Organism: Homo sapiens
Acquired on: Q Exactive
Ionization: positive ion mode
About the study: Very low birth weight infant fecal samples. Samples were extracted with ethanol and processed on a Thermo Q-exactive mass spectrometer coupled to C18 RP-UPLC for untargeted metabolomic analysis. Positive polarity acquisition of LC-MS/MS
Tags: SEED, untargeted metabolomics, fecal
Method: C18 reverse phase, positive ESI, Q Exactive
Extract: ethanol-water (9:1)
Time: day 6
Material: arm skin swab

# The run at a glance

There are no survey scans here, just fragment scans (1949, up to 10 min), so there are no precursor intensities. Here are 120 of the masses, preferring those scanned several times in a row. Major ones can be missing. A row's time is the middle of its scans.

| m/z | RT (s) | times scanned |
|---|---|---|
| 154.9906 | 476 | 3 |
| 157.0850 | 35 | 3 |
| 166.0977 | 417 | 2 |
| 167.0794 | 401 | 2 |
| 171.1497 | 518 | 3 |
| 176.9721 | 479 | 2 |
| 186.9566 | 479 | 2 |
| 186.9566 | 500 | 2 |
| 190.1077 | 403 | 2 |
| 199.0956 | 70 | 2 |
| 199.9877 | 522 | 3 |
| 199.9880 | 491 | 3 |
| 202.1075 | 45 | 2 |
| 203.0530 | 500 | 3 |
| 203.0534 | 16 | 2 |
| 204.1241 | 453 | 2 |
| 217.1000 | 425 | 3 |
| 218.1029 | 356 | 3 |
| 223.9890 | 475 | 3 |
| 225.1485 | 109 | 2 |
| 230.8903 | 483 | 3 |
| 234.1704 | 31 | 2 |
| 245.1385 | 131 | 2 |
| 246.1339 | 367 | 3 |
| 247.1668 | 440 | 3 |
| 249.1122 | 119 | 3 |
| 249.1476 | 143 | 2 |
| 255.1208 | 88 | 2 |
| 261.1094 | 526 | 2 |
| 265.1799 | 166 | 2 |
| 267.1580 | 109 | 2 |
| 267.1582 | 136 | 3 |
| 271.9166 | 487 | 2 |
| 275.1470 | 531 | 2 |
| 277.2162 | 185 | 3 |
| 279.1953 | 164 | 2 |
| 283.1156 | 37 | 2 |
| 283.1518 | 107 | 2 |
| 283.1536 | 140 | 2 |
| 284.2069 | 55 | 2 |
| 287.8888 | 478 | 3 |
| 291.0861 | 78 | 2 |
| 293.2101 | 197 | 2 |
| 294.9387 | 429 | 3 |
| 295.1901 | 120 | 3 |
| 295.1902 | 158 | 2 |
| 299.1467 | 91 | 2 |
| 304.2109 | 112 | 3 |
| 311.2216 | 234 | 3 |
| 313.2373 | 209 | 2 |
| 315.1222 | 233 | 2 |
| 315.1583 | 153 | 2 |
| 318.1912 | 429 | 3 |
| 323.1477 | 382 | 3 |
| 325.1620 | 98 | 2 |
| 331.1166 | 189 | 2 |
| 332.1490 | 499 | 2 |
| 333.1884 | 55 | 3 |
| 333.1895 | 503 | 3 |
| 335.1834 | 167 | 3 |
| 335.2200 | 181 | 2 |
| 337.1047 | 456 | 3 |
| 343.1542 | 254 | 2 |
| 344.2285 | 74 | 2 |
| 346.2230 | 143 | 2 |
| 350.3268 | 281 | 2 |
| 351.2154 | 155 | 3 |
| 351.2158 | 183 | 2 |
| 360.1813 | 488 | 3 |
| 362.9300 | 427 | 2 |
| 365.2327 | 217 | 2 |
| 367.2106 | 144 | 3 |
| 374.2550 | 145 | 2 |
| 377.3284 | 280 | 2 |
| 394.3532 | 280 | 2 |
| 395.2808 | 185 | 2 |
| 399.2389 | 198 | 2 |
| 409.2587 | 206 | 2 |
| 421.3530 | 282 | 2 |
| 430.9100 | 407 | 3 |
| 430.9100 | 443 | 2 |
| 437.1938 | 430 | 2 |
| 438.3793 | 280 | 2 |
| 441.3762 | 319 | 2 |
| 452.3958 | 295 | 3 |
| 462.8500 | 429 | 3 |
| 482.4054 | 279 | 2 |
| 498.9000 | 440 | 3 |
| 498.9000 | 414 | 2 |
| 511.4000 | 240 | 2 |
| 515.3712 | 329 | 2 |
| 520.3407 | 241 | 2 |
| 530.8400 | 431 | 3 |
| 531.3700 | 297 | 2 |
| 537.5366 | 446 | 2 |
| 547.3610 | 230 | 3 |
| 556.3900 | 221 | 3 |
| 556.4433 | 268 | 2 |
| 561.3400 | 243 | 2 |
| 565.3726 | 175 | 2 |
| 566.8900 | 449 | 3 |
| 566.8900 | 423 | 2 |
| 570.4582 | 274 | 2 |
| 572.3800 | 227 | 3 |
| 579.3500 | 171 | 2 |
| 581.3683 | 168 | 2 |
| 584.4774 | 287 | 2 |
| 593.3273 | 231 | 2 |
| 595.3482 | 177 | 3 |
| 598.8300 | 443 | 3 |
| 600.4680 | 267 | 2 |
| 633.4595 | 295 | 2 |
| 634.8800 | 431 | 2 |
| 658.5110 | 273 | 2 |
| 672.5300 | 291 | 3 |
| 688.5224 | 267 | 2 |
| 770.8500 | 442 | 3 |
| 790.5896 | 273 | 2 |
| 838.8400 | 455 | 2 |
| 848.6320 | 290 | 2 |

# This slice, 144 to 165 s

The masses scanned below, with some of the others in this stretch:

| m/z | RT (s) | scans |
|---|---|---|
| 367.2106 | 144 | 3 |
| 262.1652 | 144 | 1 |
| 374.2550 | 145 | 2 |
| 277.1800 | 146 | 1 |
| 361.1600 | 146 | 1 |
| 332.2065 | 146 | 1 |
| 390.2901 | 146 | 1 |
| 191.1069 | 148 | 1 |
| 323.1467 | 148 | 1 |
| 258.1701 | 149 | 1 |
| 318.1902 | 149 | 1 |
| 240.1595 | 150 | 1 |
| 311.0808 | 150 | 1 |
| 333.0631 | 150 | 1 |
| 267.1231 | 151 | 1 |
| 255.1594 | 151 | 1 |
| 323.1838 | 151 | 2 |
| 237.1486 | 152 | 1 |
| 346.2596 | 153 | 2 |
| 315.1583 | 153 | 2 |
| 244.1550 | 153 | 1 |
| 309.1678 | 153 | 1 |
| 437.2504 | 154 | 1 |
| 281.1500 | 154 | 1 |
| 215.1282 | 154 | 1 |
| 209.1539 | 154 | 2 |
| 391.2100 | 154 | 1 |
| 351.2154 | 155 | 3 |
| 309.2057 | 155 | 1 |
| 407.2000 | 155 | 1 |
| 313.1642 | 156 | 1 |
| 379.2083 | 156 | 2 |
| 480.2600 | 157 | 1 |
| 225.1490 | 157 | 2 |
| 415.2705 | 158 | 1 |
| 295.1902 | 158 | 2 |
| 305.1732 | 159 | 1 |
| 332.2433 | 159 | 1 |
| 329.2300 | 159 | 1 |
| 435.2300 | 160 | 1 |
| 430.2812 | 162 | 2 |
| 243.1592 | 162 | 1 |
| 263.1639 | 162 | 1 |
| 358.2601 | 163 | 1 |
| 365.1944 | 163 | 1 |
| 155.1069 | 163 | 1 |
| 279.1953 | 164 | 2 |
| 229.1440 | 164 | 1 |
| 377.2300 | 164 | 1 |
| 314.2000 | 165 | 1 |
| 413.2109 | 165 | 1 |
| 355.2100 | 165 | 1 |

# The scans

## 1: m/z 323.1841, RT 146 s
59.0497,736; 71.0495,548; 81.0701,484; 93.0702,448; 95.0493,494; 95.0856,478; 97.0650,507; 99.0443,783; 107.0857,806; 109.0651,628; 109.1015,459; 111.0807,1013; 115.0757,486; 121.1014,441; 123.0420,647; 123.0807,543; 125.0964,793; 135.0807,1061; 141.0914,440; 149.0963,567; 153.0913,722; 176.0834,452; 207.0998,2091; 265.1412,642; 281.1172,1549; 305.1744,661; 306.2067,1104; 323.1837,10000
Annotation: Ion formula C18H27O5+; adduct and structure open. A better scan would help confirm this. (p = 0.94).
Fragment ions: m/z 59.0497 C3H7O+ | m/z 71.0495 C4H7O+ | m/z 81.0701 C6H9+ | m/z 93.0702 C7H9+ | m/z 95.0493 C6H7O+ | m/z 95.0856 C7H11+ | m/z 97.0650 C6H9O+ | m/z 99.0443 C5H7O2+ | m/z 107.0857 C8H11+ | m/z 109.0651 C7H9O+ | m/z 109.1015 C8H13+ | m/z 111.0807 C7H11O+ | m/z 115.0757 C6H11O2+ | m/z 121.1014 C9H13+ | m/z 123.0807 C8H11O+ | m/z 125.0964 C8H13O+ | m/z 135.0807 C9H11O+ | m/z 141.0914 C8H13O2+ | m/z 149.0963 C10H13O+ | m/z 153.0913 C9H13O2+ | m/z 176.0834 C11H12O2+• | m/z 305.1744 C18H25O4+ | m/z 323.1837 C18H27O5+ precursor

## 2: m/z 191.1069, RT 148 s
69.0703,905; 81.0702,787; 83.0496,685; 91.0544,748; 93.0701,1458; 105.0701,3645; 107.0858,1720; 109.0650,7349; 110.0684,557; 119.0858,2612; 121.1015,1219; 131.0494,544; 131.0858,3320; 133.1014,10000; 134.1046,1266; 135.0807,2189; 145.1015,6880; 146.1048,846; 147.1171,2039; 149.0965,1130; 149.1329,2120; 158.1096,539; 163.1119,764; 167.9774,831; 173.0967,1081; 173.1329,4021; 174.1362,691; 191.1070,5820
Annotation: Ion formula C12H15O2+; adduct and structure open. Possibly formed in the source. (p = 1.00).
Fragment ions: m/z 69.0703 C5H9+ | m/z 81.0702 C6H9+ | m/z 83.0496 C5H7O+ | m/z 91.0544 C7H7+ | m/z 93.0701 C7H9+ | m/z 105.0701 C8H9+ | m/z 107.0858 C8H11+ | m/z 109.0650 C7H9O+ | m/z 119.0858 C9H11+ | m/z 121.1015 C9H13+ | m/z 131.0494 C9H7O+ | m/z 131.0858 C10H11+ | m/z 133.1014 C10H13+ | m/z 135.0807 C9H11O+ | m/z 145.1015 C11H13+ | m/z 147.1171 C11H15+ | m/z 149.0965 C10H13O+ | m/z 163.1119 C11H15O+ | m/z 173.0967 C12H13O+ | m/z 191.1070 C12H15O2+ precursor

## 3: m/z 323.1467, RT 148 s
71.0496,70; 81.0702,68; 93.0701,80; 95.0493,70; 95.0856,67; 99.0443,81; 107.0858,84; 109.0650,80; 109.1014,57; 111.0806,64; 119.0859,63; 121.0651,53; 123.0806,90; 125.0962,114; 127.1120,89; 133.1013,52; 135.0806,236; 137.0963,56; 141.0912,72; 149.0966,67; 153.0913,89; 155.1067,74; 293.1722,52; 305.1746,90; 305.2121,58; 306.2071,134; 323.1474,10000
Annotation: Ion formula C15H24NaO6+; adduct and structure open. Another ion of the same compound would help confirm this. (p = 0.96).
Fragment ions: m/z 71.0496 C4H7O+ | m/z 81.0702 C6H9+ | m/z 93.0701 C7H9+ | m/z 95.0493 C6H7O+ | m/z 95.0856 C7H11+ | m/z 99.0443 C5H7O2+ | m/z 107.0858 C8H11+ | m/z 109.0650 C7H9O+ | m/z 109.1014 C8H13+ | m/z 111.0806 C7H11O+ | m/z 119.0859 C9H11+ | m/z 121.0651 C8H9O+ | m/z 123.0806 C8H11O+ | m/z 125.0962 C8H13O+ | m/z 127.1120 C8H15O+ | m/z 133.1013 C10H13+ | m/z 135.0806 C9H11O+ | m/z 137.0963 C9H13O+ | m/z 141.0912 C8H13O2+ | m/z 149.0966 C10H13O+ | m/z 153.0913 C9H13O2+ | m/z 155.1067 C9H15O2+ | m/z 323.1474 C15H24NaO6+ precursor

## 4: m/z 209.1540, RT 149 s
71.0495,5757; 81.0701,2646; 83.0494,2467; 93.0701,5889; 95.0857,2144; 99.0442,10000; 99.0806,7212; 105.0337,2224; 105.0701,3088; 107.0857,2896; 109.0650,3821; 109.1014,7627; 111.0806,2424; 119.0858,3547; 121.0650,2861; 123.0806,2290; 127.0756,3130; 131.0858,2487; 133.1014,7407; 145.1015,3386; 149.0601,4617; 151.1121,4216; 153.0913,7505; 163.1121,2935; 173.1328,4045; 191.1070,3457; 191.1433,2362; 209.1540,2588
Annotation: Ion C13H21O2+, likely [M+H]+ of C13H20O2; structure open. (p = 0.81).
Fragment ions: m/z 71.0495 C4H7O+ | m/z 81.0701 C6H9+ | m/z 83.0494 C5H7O+ | m/z 93.0701 C7H9+ | m/z 95.0857 C7H11+ | m/z 99.0442 C5H7O2+ | m/z 99.0806 C6H11O+ | m/z 105.0337 C7H5O+ | m/z 105.0701 C8H9+ | m/z 107.0857 C8H11+ | m/z 109.0650 C7H9O+ | m/z 109.1014 C8H13+ | m/z 111.0806 C7H11O+ | m/z 119.0858 C9H11+ | m/z 121.0650 C8H9O+ | m/z 123.0806 C8H11O+ | m/z 127.0756 C7H11O2+ | m/z 131.0858 C10H11+ | m/z 133.1014 C10H13+ | m/z 145.1015 C11H13+ | m/z 151.1121 C10H15O+ | m/z 153.0913 C9H13O2+ | m/z 163.1121 C11H15O+ | m/z 173.1328 C13H17+ | m/z 191.1433 C13H19O+ | m/z 209.1540 C13H21O2+ precursor

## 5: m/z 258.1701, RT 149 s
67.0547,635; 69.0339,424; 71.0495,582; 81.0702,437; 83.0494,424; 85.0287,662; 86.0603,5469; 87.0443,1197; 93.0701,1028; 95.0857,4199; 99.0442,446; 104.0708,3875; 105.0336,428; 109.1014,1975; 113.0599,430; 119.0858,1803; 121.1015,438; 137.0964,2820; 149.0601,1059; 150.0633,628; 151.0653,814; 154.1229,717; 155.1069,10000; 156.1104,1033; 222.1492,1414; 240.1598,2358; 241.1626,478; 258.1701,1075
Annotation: Ion C13H24NO4+, likely [M+H]+ of C13H23NO4; structure open. (p = 0.88).
Fragment ions: m/z 67.0547 C5H7+ | m/z 69.0339 C4H5O+ | m/z 71.0495 C4H7O+ | m/z 81.0702 C6H9+ | m/z 83.0494 C5H7O+ | m/z 85.0287 C4H5O2+ | m/z 86.0603 C4H8NO+ | m/z 87.0443 C4H7O2+ | m/z 93.0701 C7H9+ | m/z 95.0857 C7H11+ | m/z 99.0442 C5H7O2+ | m/z 104.0708 C4H10NO2+ | m/z 105.0336 C7H5O+ | m/z 109.1014 C8H13+ | m/z 113.0599 C6H9O2+ | m/z 119.0858 C9H11+ | m/z 121.1015 C9H13+ | m/z 137.0964 C9H13O+ | m/z 154.1229 C9H16NO+ | m/z 155.1069 C9H15O2+ | m/z 222.1492 C13H20NO2+ | m/z 240.1598 C13H22NO3+ | m/z 258.1701 C13H24NO4+ precursor

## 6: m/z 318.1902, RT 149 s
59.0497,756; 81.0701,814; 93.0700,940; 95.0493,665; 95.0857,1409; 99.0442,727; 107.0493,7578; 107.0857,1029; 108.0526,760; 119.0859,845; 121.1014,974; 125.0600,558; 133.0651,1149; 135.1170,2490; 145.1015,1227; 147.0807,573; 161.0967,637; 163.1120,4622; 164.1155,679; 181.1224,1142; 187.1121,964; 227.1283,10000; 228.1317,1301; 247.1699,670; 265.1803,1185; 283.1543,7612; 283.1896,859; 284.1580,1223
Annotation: Ion C15H28NO6+, likely [M+NH4]+ of C15H24O6; structure open. (p = 0.96).
Fragment ions: m/z 59.0497 C3H7O+ | m/z 81.0701 C6H9+ | m/z 93.0700 C7H9+ | m/z 95.0493 C6H7O+ | m/z 95.0857 C7H11+ | m/z 99.0442 C5H7O2+ | m/z 107.0493 C7H7O+ | m/z 107.0857 C8H11+ | m/z 119.0859 C9H11+ | m/z 121.1014 C9H13+ | m/z 125.0600 C7H9O2+ | m/z 133.0651 C9H9O+ | m/z 135.1170 C10H15+ | m/z 145.1015 C11H13+ | m/z 147.0807 C10H11O+ | m/z 161.0967 C11H13O+ | m/z 163.1120 C11H15O+ | m/z 181.1224 C11H17O2+ | m/z 187.1121 C13H15O+ | m/z 227.1283 C12H19O4+ | m/z 283.1543 C15H23O5+

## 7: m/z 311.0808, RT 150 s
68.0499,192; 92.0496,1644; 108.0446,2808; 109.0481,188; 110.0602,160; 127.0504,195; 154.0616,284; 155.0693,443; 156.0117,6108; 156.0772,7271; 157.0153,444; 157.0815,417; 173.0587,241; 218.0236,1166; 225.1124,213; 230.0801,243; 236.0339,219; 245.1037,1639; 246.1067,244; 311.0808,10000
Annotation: Putatively Sulfadimethoxine (C12H14N4O4S, [M+H]+): COc1cc(NS(=O)(=O)c2ccc(N)cc2)nc(OC)n1 The isomer Sulfadoxine (COc1ncnc(NS(=O)(=O)c2ccc(N)cc2)c1OC) fits about as well.
Fragment ions: m/z 92.0496 C6H6N+ | m/z 108.0446 C6H6NO+ | m/z 110.0602 C6H8NO+ | m/z 127.0504 C5H7N2O2+ | m/z 154.0616 C6H8N3O2+ | m/z 156.0117 C6H6NO2S+ | m/z 156.0772 C6H10N3O2+ | m/z 218.0236 C6H8N3O4S+ | m/z 245.1037 C12H13N4O2+ | m/z 311.0808 C12H15N4O4S+ precursor

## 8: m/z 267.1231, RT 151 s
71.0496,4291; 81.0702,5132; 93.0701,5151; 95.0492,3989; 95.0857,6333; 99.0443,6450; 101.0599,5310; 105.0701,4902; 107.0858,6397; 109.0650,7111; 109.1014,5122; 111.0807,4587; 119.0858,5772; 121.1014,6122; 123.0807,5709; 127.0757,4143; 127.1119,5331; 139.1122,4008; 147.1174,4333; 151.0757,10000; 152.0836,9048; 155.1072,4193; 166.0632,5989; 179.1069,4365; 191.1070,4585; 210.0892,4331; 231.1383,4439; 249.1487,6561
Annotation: Ion formula C14H19O5+; adduct and structure open. (p = 0.90).
Fragment ions: m/z 71.0496 C4H7O+ | m/z 81.0702 C6H9+ | m/z 93.0701 C7H9+ | m/z 95.0492 C6H7O+ | m/z 95.0857 C7H11+ | m/z 99.0443 C5H7O2+ | m/z 101.0599 C5H9O2+ | m/z 105.0701 C8H9+ | m/z 107.0858 C8H11+ | m/z 109.0650 C7H9O+ | m/z 109.1014 C8H13+ | m/z 111.0807 C7H11O+ | m/z 119.0858 C9H11+ | m/z 121.1014 C9H13+ | m/z 123.0807 C8H11O+ | m/z 127.0757 C7H11O2+ | m/z 127.1119 C8H15O+ | m/z 139.1122 C9H15O+ | m/z 147.1174 C11H15+ | m/z 151.0757 C9H11O2+ | m/z 152.0836 C9H12O2+• | m/z 155.1072 C9H15O2+ | m/z 166.0632 C9H10O3+• | m/z 179.1069 C11H15O2+ | m/z 191.1070 C12H15O2+ | m/z 210.0892 C11H14O4+•

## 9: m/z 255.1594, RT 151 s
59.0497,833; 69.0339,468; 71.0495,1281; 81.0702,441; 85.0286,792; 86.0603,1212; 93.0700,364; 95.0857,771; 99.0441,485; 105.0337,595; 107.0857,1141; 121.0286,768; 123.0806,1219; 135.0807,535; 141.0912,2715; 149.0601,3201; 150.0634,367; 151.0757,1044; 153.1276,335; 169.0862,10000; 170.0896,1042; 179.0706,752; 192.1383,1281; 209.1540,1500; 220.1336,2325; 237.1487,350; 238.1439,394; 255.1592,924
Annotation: Ion C14H23O4+, likely [M+H]+ of C14H22O4; structure open. (p = 0.97).
Fragment ions: m/z 59.0497 C3H7O+ | m/z 69.0339 C4H5O+ | m/z 71.0495 C4H7O+ | m/z 81.0702 C6H9+ | m/z 85.0286 C4H5O2+ | m/z 95.0857 C7H11+ | m/z 99.0441 C5H7O2+ | m/z 105.0337 C7H5O+ | m/z 107.0857 C8H11+ | m/z 121.0286 C7H5O2+ | m/z 123.0806 C8H11O+ | m/z 135.0807 C9H11O+ | m/z 141.0912 C8H13O2+ | m/z 151.0757 C9H11O2+ | m/z 169.0862 C9H13O3+ | m/z 209.1540 C13H21O2+ | m/z 255.1592 C14H23O4+ precursor

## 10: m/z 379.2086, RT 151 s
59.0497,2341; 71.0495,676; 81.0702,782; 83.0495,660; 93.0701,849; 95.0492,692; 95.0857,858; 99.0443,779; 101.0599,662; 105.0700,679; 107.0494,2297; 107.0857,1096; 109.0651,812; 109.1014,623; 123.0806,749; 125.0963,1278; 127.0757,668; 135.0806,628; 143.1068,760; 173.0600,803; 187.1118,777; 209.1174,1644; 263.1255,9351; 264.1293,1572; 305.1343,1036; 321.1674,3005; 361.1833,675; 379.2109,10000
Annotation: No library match. Candidate ion formulas, none certain: C16H31N2O8+ 0.13. Low-mass fragments fit 109.1014 C8H13+, 109.0651 C7H9O+, 107.0857 C8H11+, 105.0700 C8H9+, 95.0857 C7H11+, 93.0701 C7H9+, 83.0495 C5H7O+, 81.0702 C6H9+, 71.0495 C4H7O+, 59.0497 C3H7O+.

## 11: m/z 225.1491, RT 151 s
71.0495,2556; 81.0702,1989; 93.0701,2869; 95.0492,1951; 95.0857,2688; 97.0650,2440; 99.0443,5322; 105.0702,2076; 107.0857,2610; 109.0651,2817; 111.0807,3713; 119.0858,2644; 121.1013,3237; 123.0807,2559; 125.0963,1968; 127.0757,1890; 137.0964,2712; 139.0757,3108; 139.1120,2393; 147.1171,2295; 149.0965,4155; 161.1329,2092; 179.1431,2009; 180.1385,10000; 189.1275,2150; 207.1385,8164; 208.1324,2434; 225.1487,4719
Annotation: Ion C13H21O3+, likely [M+H]+ of C13H20O3; structure open. (p = 0.87).
Fragment ions: m/z 71.0495 C4H7O+ | m/z 81.0702 C6H9+ | m/z 93.0701 C7H9+ | m/z 95.0492 C6H7O+ | m/z 95.0857 C7H11+ | m/z 97.0650 C6H9O+ | m/z 99.0443 C5H7O2+ | m/z 105.0702 C8H9+ | m/z 107.0857 C8H11+ | m/z 109.0651 C7H9O+ | m/z 111.0807 C7H11O+ | m/z 119.0858 C9H11+ | m/z 121.1013 C9H13+ | m/z 123.0807 C8H11O+ | m/z 125.0963 C8H13O+ | m/z 127.0757 C7H11O2+ | m/z 137.0964 C9H13O+ | m/z 139.0757 C8H11O2+ | m/z 139.1120 C9H15O+ | m/z 147.1171 C11H15+ | m/z 149.0965 C10H13O+ | m/z 161.1329 C12H17+ | m/z 179.1431 C12H19O+ | m/z 189.1275 C13H17O+ | m/z 207.1385 C13H19O2+ | m/z 225.1487 C13H21O3+ precursor

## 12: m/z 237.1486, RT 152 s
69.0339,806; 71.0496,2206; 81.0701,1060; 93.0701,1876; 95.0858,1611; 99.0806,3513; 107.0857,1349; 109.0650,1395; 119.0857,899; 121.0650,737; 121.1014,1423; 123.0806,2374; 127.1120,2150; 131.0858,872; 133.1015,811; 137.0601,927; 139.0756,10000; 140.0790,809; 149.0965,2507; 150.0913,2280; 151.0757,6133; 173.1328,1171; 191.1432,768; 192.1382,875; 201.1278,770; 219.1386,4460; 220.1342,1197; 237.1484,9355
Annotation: Comes out with scan 9, and together they fit one molecule, C14H22O4, as [M+H]+ there and [M+H-H2O]+ here. So this ion is probably C14H21O3+.
Fragment ions: m/z 69.0339 C4H5O+ | m/z 71.0496 C4H7O+ | m/z 81.0701 C6H9+ | m/z 93.0701 C7H9+ | m/z 95.0858 C7H11+ | m/z 99.0806 C6H11O+ | m/z 107.0857 C8H11+ | m/z 109.0650 C7H9O+ | m/z 119.0857 C9H11+ | m/z 121.0650 C8H9O+ | m/z 121.1014 C9H13+ | m/z 123.0806 C8H11O+ | m/z 127.1120 C8H15O+ | m/z 131.0858 C10H11+ | m/z 133.1015 C10H13+ | m/z 137.0601 C8H9O2+ | m/z 139.0756 C8H11O2+ | m/z 149.0965 C10H13O+ | m/z 151.0757 C9H11O2+ | m/z 173.1328 C13H17+ | m/z 191.1432 C13H19O+ | m/z 201.1278 C14H17O+ | m/z 219.1386 C14H19O2+ | m/z 237.1484 C14H21O3+ precursor

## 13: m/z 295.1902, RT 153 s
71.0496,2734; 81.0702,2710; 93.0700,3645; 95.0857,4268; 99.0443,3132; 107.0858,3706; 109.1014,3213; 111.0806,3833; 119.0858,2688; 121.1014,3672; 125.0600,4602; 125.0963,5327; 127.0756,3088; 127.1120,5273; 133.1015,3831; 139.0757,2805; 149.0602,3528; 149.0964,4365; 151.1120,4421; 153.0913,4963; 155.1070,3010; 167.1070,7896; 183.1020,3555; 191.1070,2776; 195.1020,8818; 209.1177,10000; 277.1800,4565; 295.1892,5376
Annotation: Ion formula C17H27O4+; adduct and structure open. (p = 0.99).
Fragment ions: m/z 71.0496 C4H7O+ | m/z 81.0702 C6H9+ | m/z 93.0700 C7H9+ | m/z 95.0857 C7H11+ | m/z 99.0443 C5H7O2+ | m/z 107.0858 C8H11+ | m/z 109.1014 C8H13+ | m/z 111.0806 C7H11O+ | m/z 119.0858 C9H11+ | m/z 121.1014 C9H13+ | m/z 125.0600 C7H9O2+ | m/z 125.0963 C8H13O+ | m/z 127.0756 C7H11O2+ | m/z 127.1120 C8H15O+ | m/z 133.1015 C10H13+ | m/z 139.0757 C8H11O2+ | m/z 149.0602 C9H9O2+ | m/z 149.0964 C10H13O+ | m/z 151.1120 C10H15O+ | m/z 153.0913 C9H13O2+ | m/z 155.1070 C9H15O2+ | m/z 167.1070 C10H15O2+ | m/z 183.1020 C10H15O3+ | m/z 191.1070 C12H15O2+ | m/z 195.1020 C11H15O3+ | m/z 209.1177 C12H17O3+ | m/z 277.1800 C17H25O3+ | m/z 295.1892 C17H27O4+ precursor

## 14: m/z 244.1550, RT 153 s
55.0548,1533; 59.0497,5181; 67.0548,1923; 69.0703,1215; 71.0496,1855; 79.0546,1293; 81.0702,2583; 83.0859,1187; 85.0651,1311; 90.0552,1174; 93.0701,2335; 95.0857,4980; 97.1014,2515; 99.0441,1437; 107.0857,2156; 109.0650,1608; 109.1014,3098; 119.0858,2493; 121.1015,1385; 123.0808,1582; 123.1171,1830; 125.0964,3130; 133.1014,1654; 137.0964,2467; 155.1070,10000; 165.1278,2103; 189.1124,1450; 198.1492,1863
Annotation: Ion formula C12H22NO4+; adduct and structure open. (p = 1.00).
Fragment ions: m/z 55.0548 C4H7+ | m/z 59.0497 C3H7O+ | m/z 67.0548 C5H7+ | m/z 69.0703 C5H9+ | m/z 71.0496 C4H7O+ | m/z 79.0546 C6H7+ | m/z 81.0702 C6H9+ | m/z 83.0859 C6H11+ | m/z 85.0651 C5H9O+ | m/z 90.0552 C3H8NO2+ | m/z 93.0701 C7H9+ | m/z 95.0857 C7H11+ | m/z 97.1014 C7H13+ | m/z 99.0441 C5H7O2+ | m/z 107.0857 C8H11+ | m/z 109.0650 C7H9O+ | m/z 109.1014 C8H13+ | m/z 119.0858 C9H11+ | m/z 121.1015 C9H13+ | m/z 123.0808 C8H11O+ | m/z 123.1171 C9H15+ | m/z 125.0964 C8H13O+ | m/z 133.1014 C10H13+ | m/z 137.0964 C9H13O+ | m/z 155.1070 C9H15O2+ | m/z 165.1278 C11H17O+ | m/z 189.1124 C9H17O4+ | m/z 198.1492 C11H20NO2+

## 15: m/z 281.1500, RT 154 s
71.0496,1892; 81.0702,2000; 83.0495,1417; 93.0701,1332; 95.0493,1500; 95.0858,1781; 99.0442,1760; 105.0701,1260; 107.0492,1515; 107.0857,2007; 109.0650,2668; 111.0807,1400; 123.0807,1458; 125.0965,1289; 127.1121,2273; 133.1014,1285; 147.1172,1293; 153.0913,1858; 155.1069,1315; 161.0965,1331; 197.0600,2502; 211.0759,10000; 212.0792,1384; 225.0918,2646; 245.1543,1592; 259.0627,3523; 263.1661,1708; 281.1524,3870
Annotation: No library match. No formula scored well. Low-mass fragments fit 147.1172 C11H15+, 133.1014 C10H13+, 127.1121 C8H15O+, 125.0965 C8H13O+, 107.0857 C8H11+, 105.0701 C8H9+, 95.0858 C7H11+, 93.0701 C7H9+, 83.0495 C5H7O+, 81.0702 C6H9+, 71.0496 C4H7O+.

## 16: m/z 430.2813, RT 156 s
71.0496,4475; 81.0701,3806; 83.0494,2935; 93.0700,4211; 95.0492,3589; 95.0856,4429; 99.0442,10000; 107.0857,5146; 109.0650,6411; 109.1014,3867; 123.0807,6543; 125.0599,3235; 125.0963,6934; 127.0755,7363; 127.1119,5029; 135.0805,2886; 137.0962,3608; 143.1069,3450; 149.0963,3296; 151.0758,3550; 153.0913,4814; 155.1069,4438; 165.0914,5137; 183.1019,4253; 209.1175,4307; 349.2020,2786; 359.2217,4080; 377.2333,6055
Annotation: Ion C22H40NO7+, likely [M+NH4]+ of C22H36O7; structure open. A better scan would help confirm this. (p = 0.86).
Fragment ions: m/z 71.0496 C4H7O+ | m/z 81.0701 C6H9+ | m/z 83.0494 C5H7O+ | m/z 93.0700 C7H9+ | m/z 95.0492 C6H7O+ | m/z 95.0856 C7H11+ | m/z 99.0442 C5H7O2+ | m/z 107.0857 C8H11+ | m/z 109.0650 C7H9O+ | m/z 109.1014 C8H13+ | m/z 123.0807 C8H11O+ | m/z 125.0599 C7H9O2+ | m/z 125.0963 C8H13O+ | m/z 127.0755 C7H11O2+ | m/z 127.1119 C8H15O+ | m/z 135.0805 C9H11O+ | m/z 137.0962 C9H13O+ | m/z 143.1069 C8H15O2+ | m/z 149.0963 C10H13O+ | m/z 151.0758 C9H11O2+ | m/z 153.0913 C9H13O2+ | m/z 155.1069 C9H15O2+ | m/z 165.0914 C10H13O2+ | m/z 183.1019 C10H15O3+ | m/z 209.1175 C12H17O3+ | m/z 349.2020 C20H29O5+ | m/z 359.2217 C22H31O4+ | m/z 377.2333 C22H33O5+

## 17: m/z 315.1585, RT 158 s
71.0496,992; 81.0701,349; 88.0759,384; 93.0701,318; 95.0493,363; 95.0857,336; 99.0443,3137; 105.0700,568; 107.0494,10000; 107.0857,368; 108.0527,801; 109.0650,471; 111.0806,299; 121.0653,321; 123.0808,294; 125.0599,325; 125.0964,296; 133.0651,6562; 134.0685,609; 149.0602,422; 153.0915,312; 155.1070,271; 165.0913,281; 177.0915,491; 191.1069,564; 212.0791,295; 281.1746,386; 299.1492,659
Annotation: [M+H]+ of C19H22O4; probably Platyphyllonol, O=C(CCc1ccc(O)cc1)CC(O)CCc1ccc(O)cc1 or a near isomer. (p = 0.77).
Fragment ions: m/z 71.0496 C4H7O+ | m/z 99.0443 C5H7O2+ | m/z 105.0700 C8H9+ | m/z 107.0494 C7H7O+ | m/z 109.0650 C7H9O+ | m/z 133.0651 C9H9O+ | m/z 149.0602 C9H9O2+ | m/z 177.0915 C11H13O2+ | m/z 191.1069 C12H15O2+
Chance of each structure for C19H22O4 [M+H]+: 37% Platyphyllonol, O=C(CCc1ccc(O)cc1)CC(O)CCc1ccc(O)cc1 | 63% something else

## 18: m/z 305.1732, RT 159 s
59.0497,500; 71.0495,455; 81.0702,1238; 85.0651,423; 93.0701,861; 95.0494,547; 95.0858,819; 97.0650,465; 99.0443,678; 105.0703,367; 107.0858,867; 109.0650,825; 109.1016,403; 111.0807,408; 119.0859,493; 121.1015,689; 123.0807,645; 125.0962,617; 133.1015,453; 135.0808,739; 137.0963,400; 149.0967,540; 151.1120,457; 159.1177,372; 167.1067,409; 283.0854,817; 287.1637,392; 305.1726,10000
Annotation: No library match. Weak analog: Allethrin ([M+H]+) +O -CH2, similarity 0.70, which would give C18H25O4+. Candidate ion formulas, none certain: C18H25O4+ 0.75. If C18H25O4+: peaks explained: 287.1637 C18H23O3+, 167.1067 C10H15O2+, 159.1177 C12H15+, 151.1120 C10H15O+, 149.0967 C10H13O+, 137.0963 C9H13O+, 135.0808 C9H11O+, 133.1015 C10H13+, 125.0962 C8H13O+, 123.0807 C8H11O+, 121.1015 C9H13+, 119.0859 C9H11+, 111.0807 C7H11O+, 109.1016 C8H13+, 109.0650 C7H9O+, 107.0858 C8H11+, 105.0703 C8H9+, 99.0443 C5H7O2+, 97.0650 C6H9O+, 95.0858 C7H11+, 95.0494 C6H7O+, 93.0701 C7H9+, 85.0651 C5H9O+, 81.0702 C6H9+, 71.0495 C4H7O+, 59.0497 C3H7O+. Mass differences fit H2O to 287.1637.

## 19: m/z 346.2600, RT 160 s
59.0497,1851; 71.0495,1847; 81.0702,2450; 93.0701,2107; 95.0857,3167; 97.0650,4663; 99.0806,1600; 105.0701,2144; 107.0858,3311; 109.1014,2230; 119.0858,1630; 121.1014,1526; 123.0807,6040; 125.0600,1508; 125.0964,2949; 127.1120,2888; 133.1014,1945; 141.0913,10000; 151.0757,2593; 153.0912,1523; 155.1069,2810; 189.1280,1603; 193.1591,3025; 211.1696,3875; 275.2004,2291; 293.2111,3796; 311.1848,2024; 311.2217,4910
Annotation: Best ion formula, uncertain: C18H36NO5+. (p = 0.56).
Fragment ions: m/z 59.0497 C3H7O+ | m/z 71.0495 C4H7O+ | m/z 81.0702 C6H9+ | m/z 93.0701 C7H9+ | m/z 95.0857 C7H11+ | m/z 97.0650 C6H9O+ | m/z 99.0806 C6H11O+ | m/z 105.0701 C8H9+ | m/z 107.0858 C8H11+ | m/z 109.1014 C8H13+ | m/z 119.0858 C9H11+ | m/z 121.1014 C9H13+ | m/z 123.0807 C8H11O+ | m/z 125.0600 C7H9O2+ | m/z 125.0964 C8H13O+ | m/z 127.1120 C8H15O+ | m/z 133.1014 C10H13+ | m/z 141.0913 C8H13O2+ | m/z 151.0757 C9H11O2+ | m/z 153.0912 C9H13O2+ | m/z 155.1069 C9H15O2+ | m/z 189.1280 C13H17O+ | m/z 211.1696 C13H23O2+ | m/z 275.2004 C18H27O2+ | m/z 293.2111 C18H29O3+ | m/z 311.2217 C18H31O4+

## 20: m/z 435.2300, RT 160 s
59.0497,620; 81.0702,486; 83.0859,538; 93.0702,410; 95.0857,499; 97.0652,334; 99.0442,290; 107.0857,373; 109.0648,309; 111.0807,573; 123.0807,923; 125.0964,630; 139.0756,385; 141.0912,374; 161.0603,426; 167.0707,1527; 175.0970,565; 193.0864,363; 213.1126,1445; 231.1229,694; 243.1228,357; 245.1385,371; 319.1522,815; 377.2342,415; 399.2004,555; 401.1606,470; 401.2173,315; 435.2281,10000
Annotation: Best ion formula, uncertain: C26H36KO3+. Another ion of the same compound would help confirm this. (p = 0.74).
Fragment ions: m/z 59.0497 C3H7O+ | m/z 81.0702 C6H9+ | m/z 83.0859 C6H11+ | m/z 93.0702 C7H9+ | m/z 95.0857 C7H11+ | m/z 97.0652 C6H9O+ | m/z 99.0442 C5H7O2+ | m/z 107.0857 C8H11+ | m/z 109.0648 C7H9O+ | m/z 111.0807 C7H11O+ | m/z 123.0807 C8H11O+ | m/z 125.0964 C8H13O+ | m/z 139.0756 C8H11O2+ | m/z 141.0912 C8H13O2+ | m/z 161.0603 C10H9O2+ | m/z 167.0707 C9H11O3+ | m/z 193.0864 C11H13O3+ | m/z 435.2281 C26H36KO3+ precursor

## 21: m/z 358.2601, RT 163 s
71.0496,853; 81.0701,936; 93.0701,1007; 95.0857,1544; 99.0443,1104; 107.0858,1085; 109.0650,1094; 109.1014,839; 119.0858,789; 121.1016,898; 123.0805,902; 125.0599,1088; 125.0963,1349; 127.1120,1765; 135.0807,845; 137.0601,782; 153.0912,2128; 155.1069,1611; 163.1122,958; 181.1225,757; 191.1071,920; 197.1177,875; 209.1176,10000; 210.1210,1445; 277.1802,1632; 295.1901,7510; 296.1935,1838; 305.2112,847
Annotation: Ion C19H36NO5+, likely [M+NH4]+ of C19H32O5; structure open. A better scan would help confirm this. (p = 0.80).
Fragment ions: m/z 71.0496 C4H7O+ | m/z 81.0701 C6H9+ | m/z 93.0701 C7H9+ | m/z 95.0857 C7H11+ | m/z 99.0443 C5H7O2+ | m/z 107.0858 C8H11+ | m/z 109.0650 C7H9O+ | m/z 109.1014 C8H13+ | m/z 119.0858 C9H11+ | m/z 121.1016 C9H13+ | m/z 123.0805 C8H11O+ | m/z 125.0599 C7H9O2+ | m/z 125.0963 C8H13O+ | m/z 127.1120 C8H15O+ | m/z 135.0807 C9H11O+ | m/z 137.0601 C8H9O2+ | m/z 153.0912 C9H13O2+ | m/z 155.1069 C9H15O2+ | m/z 163.1122 C11H15O+ | m/z 181.1225 C11H17O2+ | m/z 191.1071 C12H15O2+ | m/z 197.1177 C11H17O3+ | m/z 277.1802 C17H25O3+ | m/z 295.1901 C17H27O4+ | m/z 305.2112 C19H29O3+

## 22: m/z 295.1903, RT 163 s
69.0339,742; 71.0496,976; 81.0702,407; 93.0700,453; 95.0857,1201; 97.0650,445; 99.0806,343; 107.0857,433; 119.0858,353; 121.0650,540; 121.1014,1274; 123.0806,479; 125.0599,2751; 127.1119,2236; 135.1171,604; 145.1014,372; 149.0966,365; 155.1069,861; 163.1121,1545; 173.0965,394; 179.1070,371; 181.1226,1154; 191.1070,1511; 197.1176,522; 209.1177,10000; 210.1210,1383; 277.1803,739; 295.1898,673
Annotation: Ion C17H27O4+, likely [M+H]+ of C17H26O4; structure open. (p = 0.87).
Fragment ions: m/z 69.0339 C4H5O+ | m/z 71.0496 C4H7O+ | m/z 81.0702 C6H9+ | m/z 93.0700 C7H9+ | m/z 95.0857 C7H11+ | m/z 97.0650 C6H9O+ | m/z 107.0857 C8H11+ | m/z 121.0650 C8H9O+ | m/z 121.1014 C9H13+ | m/z 123.0806 C8H11O+ | m/z 125.0599 C7H9O2+ | m/z 127.1119 C8H15O+ | m/z 135.1171 C10H15+ | m/z 155.1069 C9H15O2+ | m/z 163.1121 C11H15O+ | m/z 181.1226 C11H17O2+ | m/z 191.1070 C12H15O2+ | m/z 197.1176 C11H17O3+ | m/z 209.1177 C12H17O3+ | m/z 277.1803 C17H25O3+ | m/z 295.1898 C17H27O4+ precursor

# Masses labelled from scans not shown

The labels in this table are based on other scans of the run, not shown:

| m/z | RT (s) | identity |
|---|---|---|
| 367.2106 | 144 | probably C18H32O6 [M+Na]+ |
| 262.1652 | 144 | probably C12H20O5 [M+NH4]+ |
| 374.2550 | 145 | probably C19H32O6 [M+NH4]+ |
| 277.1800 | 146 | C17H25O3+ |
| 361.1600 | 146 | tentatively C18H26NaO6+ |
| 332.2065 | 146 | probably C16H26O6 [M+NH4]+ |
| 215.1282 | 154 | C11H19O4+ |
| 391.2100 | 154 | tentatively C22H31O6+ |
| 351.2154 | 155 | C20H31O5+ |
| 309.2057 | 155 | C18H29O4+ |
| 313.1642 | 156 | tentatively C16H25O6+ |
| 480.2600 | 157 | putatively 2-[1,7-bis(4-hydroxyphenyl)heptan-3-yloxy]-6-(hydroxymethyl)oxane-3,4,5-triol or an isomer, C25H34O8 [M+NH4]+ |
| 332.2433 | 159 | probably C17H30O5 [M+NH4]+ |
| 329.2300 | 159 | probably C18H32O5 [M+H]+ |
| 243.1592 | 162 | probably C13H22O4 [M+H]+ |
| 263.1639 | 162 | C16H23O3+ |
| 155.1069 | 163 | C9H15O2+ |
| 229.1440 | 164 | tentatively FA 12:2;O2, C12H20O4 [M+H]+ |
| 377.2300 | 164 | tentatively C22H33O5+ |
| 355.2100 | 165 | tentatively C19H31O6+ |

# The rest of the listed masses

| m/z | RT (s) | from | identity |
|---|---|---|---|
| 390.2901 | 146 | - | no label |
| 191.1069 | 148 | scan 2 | C12H15O2+ |
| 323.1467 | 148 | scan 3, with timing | probably [M+Na]+ of the molecule that gives 318.1902 (C15H24O6) |
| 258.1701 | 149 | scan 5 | probably C13H23NO4 [M+H]+ |
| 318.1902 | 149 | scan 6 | probably C15H24O6 [M+NH4]+ |
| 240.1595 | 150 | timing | probably [M+H-H2O]+ of the molecule that gives 258.1701 (C13H23NO4) |
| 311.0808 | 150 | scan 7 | putatively Sulfadimethoxine or an isomer, C12H14N4O4S [M+H]+, often an added standard |
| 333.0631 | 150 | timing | probably [M+Na]+ of the molecule that gives 311.0808 (putatively Sulfadimethoxine or an isomer), often an added standard |
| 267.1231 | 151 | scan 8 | C14H19O5+ |
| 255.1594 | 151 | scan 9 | probably C14H22O4 [M+H]+ |
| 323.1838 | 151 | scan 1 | probably C18H27O5+ |
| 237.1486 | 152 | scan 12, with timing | probably [M+H-H2O]+ of the molecule that gives 255.1594 (C14H22O4) |
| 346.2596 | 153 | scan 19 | tentatively C18H36NO5+ |
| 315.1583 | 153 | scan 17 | likely Platyphyllonol or an isomer, C19H22O4 [M+H]+ |
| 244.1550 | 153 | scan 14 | C12H22NO4+ |
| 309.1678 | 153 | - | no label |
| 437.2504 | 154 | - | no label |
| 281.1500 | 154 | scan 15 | no label |
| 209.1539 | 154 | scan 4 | probably C13H20O2 [M+H]+ |
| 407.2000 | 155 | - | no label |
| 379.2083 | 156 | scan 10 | no label |
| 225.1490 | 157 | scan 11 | probably C13H20O3 [M+H]+ |
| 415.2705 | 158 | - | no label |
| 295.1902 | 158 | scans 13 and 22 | probably C17H26O4 [M+H]+ |
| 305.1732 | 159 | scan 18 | no label |
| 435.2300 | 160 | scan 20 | tentatively C26H36KO3+ |
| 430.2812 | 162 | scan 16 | probably C22H36O7 [M+NH4]+ |
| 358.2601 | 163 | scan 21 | probably C19H32O5 [M+NH4]+ |
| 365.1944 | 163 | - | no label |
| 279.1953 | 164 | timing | probably [M+H-2H2O]+ of the molecule that gives 332.2433 (C17H30O5) |
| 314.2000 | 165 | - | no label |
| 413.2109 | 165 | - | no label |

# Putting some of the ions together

- At 149 s, 2 masses probably come from one molecule, C13H23NO4: 258.1701 [M+H]+ and 240.1595 [M+H-H2O]+.
- At 149 s, 2 masses probably come from one molecule, C15H24O6: 318.1902 [M+NH4]+ and 323.1467 [M+Na]+.
- At 150 s, 2 masses probably come from one molecule, putatively Sulfadimethoxine or an isomer (C12H14N4O4S), often an added standard: 311.0808 [M+H]+ and 333.0631 [M+Na]+.
- At 151 s, 2 masses probably come from one molecule, C14H22O4: 255.1594 [M+H]+ and 237.1486 [M+H-H2O]+.
- At 159 s, 2 masses probably come from one molecule, C17H30O5: 332.2433 [M+NH4]+ and 279.1953 [M+H-2H2O]+.